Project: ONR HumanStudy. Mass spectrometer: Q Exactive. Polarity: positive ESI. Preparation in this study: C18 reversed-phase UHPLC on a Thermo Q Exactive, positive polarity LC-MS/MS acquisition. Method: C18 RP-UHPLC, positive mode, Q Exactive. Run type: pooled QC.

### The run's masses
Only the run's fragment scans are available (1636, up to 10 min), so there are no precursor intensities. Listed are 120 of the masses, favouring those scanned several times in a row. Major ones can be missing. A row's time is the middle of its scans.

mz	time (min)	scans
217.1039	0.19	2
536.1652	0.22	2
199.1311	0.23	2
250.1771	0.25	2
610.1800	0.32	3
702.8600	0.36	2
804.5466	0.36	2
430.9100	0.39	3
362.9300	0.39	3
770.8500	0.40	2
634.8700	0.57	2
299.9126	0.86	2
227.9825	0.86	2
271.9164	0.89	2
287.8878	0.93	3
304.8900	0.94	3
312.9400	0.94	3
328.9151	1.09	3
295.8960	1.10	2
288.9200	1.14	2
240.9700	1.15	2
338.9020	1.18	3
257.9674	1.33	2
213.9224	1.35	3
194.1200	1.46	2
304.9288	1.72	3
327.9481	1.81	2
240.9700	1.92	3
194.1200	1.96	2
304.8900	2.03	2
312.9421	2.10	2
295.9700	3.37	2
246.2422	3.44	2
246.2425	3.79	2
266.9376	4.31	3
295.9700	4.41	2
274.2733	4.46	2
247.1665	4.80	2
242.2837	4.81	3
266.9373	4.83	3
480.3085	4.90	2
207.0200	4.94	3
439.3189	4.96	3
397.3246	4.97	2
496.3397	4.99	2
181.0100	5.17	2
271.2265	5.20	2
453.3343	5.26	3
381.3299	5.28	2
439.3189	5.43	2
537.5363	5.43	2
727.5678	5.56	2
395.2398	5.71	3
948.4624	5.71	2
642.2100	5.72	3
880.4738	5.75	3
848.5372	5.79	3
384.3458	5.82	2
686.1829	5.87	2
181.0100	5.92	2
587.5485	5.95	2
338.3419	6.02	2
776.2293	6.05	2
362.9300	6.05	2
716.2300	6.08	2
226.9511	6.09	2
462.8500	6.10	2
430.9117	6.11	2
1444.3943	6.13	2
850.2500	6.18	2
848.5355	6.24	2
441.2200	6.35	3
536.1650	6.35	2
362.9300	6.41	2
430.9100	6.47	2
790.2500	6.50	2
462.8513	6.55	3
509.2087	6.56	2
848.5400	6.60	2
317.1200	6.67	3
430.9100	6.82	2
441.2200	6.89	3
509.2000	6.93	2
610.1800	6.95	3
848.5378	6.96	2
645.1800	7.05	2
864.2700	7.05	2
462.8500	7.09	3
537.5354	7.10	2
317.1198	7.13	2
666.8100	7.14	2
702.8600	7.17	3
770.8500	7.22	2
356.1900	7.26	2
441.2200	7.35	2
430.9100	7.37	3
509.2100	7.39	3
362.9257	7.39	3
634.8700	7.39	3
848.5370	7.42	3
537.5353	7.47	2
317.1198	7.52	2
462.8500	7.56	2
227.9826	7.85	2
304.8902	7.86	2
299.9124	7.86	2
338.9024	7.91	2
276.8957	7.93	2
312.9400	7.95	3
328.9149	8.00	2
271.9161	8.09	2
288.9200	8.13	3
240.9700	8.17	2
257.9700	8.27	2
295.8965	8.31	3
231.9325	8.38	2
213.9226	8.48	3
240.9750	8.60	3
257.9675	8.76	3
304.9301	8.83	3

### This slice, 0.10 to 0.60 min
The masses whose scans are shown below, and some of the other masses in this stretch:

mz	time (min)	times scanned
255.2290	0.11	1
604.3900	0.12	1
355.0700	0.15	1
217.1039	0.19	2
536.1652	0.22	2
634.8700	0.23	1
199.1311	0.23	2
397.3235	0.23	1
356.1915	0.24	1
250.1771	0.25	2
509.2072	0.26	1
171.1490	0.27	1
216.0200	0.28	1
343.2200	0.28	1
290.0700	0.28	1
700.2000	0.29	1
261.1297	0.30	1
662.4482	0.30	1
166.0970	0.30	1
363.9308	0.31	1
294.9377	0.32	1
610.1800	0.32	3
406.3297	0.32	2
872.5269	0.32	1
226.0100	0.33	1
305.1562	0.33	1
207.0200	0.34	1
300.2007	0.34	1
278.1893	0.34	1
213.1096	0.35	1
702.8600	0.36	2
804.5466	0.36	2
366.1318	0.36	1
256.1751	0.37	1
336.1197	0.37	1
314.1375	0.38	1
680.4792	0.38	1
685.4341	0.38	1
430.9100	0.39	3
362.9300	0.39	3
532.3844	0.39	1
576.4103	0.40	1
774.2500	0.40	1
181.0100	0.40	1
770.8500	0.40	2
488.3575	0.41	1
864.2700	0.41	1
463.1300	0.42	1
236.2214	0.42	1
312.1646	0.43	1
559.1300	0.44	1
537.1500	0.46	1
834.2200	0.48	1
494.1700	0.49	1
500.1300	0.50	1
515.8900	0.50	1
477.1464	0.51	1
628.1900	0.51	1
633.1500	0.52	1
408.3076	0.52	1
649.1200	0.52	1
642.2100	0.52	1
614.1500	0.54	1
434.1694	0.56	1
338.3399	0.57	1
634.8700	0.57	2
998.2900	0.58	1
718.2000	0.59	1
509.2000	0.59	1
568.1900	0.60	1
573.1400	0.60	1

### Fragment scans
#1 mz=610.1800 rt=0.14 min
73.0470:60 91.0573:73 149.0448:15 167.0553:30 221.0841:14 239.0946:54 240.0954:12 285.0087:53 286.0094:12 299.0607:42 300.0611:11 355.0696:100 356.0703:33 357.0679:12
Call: Reads as siloxane background ion. (p = 0.95)

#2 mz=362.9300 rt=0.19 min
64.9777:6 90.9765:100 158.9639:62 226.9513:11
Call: Reads as salt cluster ion. (p = 0.97)

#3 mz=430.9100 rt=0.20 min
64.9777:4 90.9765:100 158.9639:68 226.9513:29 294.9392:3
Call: Reads as salt cluster ion. (p = 0.80)

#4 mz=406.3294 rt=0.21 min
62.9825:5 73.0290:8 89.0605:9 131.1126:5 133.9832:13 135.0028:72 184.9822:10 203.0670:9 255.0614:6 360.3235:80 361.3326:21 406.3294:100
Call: Precursor loses CH2O2 to 360.3235.

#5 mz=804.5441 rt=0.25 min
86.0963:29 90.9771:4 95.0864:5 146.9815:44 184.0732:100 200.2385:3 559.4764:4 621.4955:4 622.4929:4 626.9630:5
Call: Ion formula probably C44H80NNaO8P+. (p = 0.87) Class: Glycerophospholipids.

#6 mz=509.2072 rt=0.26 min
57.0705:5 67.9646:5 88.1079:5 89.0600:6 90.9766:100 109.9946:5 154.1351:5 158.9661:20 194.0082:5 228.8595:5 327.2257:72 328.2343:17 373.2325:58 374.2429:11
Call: Unknown.

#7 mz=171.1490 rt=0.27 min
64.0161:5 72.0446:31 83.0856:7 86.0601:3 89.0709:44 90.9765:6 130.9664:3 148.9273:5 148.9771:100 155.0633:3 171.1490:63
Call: Ion formula probably C9H19N2O+.

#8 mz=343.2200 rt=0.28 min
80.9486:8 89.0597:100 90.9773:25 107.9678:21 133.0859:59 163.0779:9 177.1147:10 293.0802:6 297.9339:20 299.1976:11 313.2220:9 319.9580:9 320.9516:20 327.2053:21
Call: Unknown.

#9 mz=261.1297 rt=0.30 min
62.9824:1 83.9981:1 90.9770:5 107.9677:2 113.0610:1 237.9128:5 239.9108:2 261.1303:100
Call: Ion formula probably C10H22NaO6+. Another ion of the same compound would help confirm this.

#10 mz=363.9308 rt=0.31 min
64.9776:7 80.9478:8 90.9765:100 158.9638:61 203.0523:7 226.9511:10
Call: Reads as inorganic or metal-containing ion. (p = 0.80)

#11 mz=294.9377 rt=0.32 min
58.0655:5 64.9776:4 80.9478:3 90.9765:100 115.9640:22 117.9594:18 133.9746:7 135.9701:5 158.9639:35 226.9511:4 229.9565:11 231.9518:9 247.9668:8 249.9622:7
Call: Reads as salt cluster ion. (p = 0.80)

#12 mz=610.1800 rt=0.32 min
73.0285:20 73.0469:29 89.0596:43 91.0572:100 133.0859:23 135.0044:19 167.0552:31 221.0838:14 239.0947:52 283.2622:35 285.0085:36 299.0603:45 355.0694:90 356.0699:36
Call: Reads as siloxane background ion. (p = 0.95)

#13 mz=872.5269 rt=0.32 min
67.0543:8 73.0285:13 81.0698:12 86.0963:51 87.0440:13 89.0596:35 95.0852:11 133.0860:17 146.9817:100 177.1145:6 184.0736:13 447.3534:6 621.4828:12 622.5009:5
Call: No confident match or formula.

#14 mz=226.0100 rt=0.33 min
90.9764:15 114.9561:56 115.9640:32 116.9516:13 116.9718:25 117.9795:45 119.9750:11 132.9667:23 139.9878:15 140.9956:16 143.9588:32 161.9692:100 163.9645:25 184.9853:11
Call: Reads as inorganic or metal-containing ion. (p = 0.80)

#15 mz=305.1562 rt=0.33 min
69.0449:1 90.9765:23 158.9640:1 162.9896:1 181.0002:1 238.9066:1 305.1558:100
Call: Composition C12H26NaO7+; not identified further. Another ion of the same compound would help confirm this.

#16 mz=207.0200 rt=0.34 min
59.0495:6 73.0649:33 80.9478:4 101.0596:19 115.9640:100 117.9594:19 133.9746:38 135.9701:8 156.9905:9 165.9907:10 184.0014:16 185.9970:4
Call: Reads as inorganic or metal-containing ion. (p = 0.80)

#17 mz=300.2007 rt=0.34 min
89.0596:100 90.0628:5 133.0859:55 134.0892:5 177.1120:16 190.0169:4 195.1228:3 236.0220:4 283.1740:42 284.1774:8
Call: C12H26O7, seen as [M+NH4]+; assigned to Hexaethylene glycol, OCCOCCOCCOCCOCCOCCO. (p = 0.93).
Chance of each structure for C12H26O7 [M+NH4]+: Hexaethylene glycol, OCCOCCOCCOCCOCCOCCO: 0.93; other: 0.07

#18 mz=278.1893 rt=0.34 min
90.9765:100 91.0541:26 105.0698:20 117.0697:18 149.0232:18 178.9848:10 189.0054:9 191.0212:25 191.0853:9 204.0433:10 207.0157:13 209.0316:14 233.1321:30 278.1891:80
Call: Composition C20H24N+; not identified further. This scan alone may not settle the call. Much of the strong signal is not assigned to this ion.

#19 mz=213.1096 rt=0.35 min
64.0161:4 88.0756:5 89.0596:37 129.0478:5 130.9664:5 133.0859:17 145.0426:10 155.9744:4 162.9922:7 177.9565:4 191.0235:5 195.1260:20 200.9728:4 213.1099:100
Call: No confident match or formula.

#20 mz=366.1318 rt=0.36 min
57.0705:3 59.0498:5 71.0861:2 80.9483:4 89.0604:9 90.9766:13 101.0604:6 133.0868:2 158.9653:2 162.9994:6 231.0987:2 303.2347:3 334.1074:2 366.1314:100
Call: Precursor loses CH4O to 334.1074.

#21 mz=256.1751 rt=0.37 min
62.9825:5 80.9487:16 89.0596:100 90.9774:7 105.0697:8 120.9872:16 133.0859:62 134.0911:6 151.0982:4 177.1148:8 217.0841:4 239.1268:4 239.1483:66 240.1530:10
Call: [M+NH4]+ of C10H22O6, probably pentaethylene glycol, OCCOCCOCCOCCOCCO. (p = 0.87).
Chance of each structure for C10H22O6 [M+NH4]+: pentaethylene glycol, OCCOCCOCCOCCOCCO: 0.87; other: 0.13

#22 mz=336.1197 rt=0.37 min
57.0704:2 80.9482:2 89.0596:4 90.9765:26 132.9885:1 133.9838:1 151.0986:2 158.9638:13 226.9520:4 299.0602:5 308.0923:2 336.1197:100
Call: Composition C18H19NNaO4+; not identified further. Another ion of the same compound would help confirm this.

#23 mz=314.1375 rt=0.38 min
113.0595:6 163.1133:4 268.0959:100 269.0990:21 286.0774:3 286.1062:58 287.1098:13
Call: C18H19NO4, seen as [M+H]+; assigned to Coumarin 314, CCOC(=O)c1cc2cc3c4c(c2oc1=O)CCCN4CCC3. (p = 0.93).
Chance of each structure for C18H19NO4 [M+H]+: Coumarin 314, CCOC(=O)c1cc2cc3c4c(c2oc1=O)CCCN4CCC3: 0.93; other: 0.07

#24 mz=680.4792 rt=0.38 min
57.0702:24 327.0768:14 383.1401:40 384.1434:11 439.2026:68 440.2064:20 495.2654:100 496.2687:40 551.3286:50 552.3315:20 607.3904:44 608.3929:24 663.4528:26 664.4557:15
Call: Composition C42H67NO4P+; not identified further. (p = 0.94)

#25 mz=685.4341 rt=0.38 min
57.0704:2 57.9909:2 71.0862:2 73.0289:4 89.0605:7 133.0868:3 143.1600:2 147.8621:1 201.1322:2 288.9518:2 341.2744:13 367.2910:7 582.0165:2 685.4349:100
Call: Composition C42H63NaO4P+; not identified further. Another ion of the same compound would help confirm this.

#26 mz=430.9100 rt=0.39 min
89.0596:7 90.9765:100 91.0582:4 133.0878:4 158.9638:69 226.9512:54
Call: Reads as salt cluster ion. (p = 0.80)

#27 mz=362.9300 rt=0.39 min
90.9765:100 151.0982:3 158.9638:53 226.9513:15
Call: Reads as salt cluster ion. (p = 0.97)

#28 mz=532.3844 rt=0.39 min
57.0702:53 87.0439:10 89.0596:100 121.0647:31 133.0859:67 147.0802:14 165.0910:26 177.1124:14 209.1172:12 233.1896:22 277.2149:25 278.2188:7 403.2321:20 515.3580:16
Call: [M+NH4]+ of C28H50O8; a weak lead is CC(C)(C)CC(C)(C)c1ccc(OCCOCCOCCOCCOCCOCCOCCO)cc1 or something close to it. (p = 0.53).
Chance of each structure for C28H50O8 [M+NH4]+: CC(C)(C)CC(C)(C)c1ccc(OCCOCCOCCOCCOCCOCCOCCO)cc1: 0.45; other: 0.55

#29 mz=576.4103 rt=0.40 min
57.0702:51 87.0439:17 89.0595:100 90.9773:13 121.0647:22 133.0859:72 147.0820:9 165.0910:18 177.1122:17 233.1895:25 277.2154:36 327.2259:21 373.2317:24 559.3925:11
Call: [M+NH4]+ of C30H54O9; best candidate, uncertain: Anapoe-X-114, CC(C)(C)CC(C)(C)c1ccc(OCCOCCOCCOCCOCCOCCOCCOCCO)cc1. (p = 0.52).
Chance of each structure for C30H54O9 [M+NH4]+: Anapoe-X-114, CC(C)(C)CC(C)(C)c1ccc(OCCOCCOCCOCCOCCOCCOCCOCCO)cc1: 0.52; CCCCCCCCc1ccc(OCCOCCOCCOCCOCCOCCOCCOCCO)cc1: 0.11; other: 0.37

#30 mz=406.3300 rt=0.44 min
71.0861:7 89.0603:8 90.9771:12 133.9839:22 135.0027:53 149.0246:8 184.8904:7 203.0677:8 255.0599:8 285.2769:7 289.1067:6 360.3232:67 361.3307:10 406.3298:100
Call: Ion formula probably C25H44NO3+.

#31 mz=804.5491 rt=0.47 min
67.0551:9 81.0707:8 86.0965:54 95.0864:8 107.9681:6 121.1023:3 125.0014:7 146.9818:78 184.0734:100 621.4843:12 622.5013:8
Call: Ion formula probably C44H80NNaO8P+. (p = 0.88)

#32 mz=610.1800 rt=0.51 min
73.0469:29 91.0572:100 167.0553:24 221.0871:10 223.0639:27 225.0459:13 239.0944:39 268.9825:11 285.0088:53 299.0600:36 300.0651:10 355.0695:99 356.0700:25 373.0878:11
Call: Reads as siloxane background ion. (p = 0.95)

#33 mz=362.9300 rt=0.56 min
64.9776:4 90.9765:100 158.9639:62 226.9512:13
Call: Reads as salt cluster ion. (p = 0.94)

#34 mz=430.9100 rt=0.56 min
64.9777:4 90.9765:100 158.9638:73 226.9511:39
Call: Reads as salt cluster ion. (p = 0.80)

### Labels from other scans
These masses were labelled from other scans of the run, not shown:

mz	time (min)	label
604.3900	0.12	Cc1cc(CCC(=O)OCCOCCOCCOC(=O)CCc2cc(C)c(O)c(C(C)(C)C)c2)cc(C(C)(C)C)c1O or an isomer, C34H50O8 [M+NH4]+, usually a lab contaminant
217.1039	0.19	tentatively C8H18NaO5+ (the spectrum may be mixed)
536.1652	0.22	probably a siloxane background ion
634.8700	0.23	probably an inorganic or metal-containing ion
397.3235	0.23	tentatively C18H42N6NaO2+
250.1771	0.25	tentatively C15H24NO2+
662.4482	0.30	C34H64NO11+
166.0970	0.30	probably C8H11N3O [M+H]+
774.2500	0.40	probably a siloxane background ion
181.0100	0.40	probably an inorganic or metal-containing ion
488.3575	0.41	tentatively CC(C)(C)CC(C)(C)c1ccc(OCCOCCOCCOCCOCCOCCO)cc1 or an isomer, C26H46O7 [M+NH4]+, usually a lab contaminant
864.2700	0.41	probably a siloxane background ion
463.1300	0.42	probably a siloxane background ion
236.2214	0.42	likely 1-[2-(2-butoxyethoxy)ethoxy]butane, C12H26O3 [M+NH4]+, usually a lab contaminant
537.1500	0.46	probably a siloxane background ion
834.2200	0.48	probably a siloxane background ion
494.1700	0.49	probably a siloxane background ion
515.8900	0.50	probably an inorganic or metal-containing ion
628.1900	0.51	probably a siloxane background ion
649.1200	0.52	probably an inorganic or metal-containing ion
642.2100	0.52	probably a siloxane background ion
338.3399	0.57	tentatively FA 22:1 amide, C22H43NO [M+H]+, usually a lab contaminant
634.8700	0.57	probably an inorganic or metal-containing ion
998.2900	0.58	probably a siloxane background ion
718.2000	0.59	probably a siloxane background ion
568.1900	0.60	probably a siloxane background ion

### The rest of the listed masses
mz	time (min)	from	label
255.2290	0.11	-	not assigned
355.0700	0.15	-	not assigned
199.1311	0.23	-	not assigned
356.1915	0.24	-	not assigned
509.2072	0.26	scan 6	not assigned
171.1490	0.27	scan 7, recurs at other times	tentatively C9H19N2O+ (perhaps background, or a peak's tail)
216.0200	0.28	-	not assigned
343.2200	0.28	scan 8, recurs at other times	not assigned (perhaps background, or a peak's tail)
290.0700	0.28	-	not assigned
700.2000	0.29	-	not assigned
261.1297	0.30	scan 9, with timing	probably [M+Na]+ of the molecule that gives 256.1751 (likely pentaethylene glycol), usually a lab contaminant
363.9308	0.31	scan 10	probably an inorganic or metal-containing ion
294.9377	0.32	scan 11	probably a salt cluster ion
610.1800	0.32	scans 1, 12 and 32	probably a siloxane background ion
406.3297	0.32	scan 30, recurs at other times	tentatively C25H44NO3+ (perhaps background, or a peak's tail)
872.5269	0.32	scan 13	not assigned
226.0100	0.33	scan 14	probably an inorganic or metal-containing ion
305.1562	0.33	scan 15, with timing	probably [M+Na]+ of the molecule that gives 300.2007 (Hexaethylene glycol), usually a lab contaminant
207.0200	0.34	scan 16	probably an inorganic or metal-containing ion
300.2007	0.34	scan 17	Hexaethylene glycol, C12H26O7 [M+NH4]+, usually a lab contaminant
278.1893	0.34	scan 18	probably C20H24N+ (the spectrum may be mixed)
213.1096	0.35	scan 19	not assigned
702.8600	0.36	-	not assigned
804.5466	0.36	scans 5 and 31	tentatively C44H80NNaO8P+
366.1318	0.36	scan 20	not assigned
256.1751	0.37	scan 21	likely pentaethylene glycol, C10H22O6 [M+NH4]+, usually a lab contaminant
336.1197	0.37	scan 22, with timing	probably [M+Na]+ of the molecule that gives 314.1375 (Coumarin 314), usually a lab contaminant
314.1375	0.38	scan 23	Coumarin 314, C18H19NO4 [M+H]+, usually a lab contaminant
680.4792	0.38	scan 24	C42H67NO4P+
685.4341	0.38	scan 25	probably C42H63NaO4P+
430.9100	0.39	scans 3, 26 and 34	probably a salt cluster ion
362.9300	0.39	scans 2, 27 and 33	probably a salt cluster ion
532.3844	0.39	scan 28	tentatively CC(C)(C)CC(C)(C)c1ccc(OCCOCCOCCOCCOCCOCCOCCO)cc1 or an isomer, C28H50O8 [M+NH4]+, usually a lab contaminant
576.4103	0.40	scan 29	tentatively Anapoe-X-114, C30H54O9 [M+NH4]+, usually a lab contaminant
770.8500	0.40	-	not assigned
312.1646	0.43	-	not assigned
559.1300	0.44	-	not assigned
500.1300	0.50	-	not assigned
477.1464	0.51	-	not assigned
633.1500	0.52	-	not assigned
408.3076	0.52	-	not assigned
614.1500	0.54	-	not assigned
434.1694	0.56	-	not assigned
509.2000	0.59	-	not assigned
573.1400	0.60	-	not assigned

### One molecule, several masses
- At 0.34 min, 2 masses probably come from one molecule, Hexaethylene glycol (C12H26O7), usually a lab contaminant: 300.2007 [M+NH4]+ and 305.1562 [M+Na]+.
- At 0.37 min, 2 masses probably come from one molecule, likely pentaethylene glycol (C10H22O6), usually a lab contaminant: 256.1751 [M+NH4]+ and 261.1297 [M+Na]+.
- At 0.38 min, 2 masses probably come from one molecule, Coumarin 314 (C18H19NO4), usually a lab contaminant: 314.1375 [M+H]+ and 336.1197 [M+Na]+.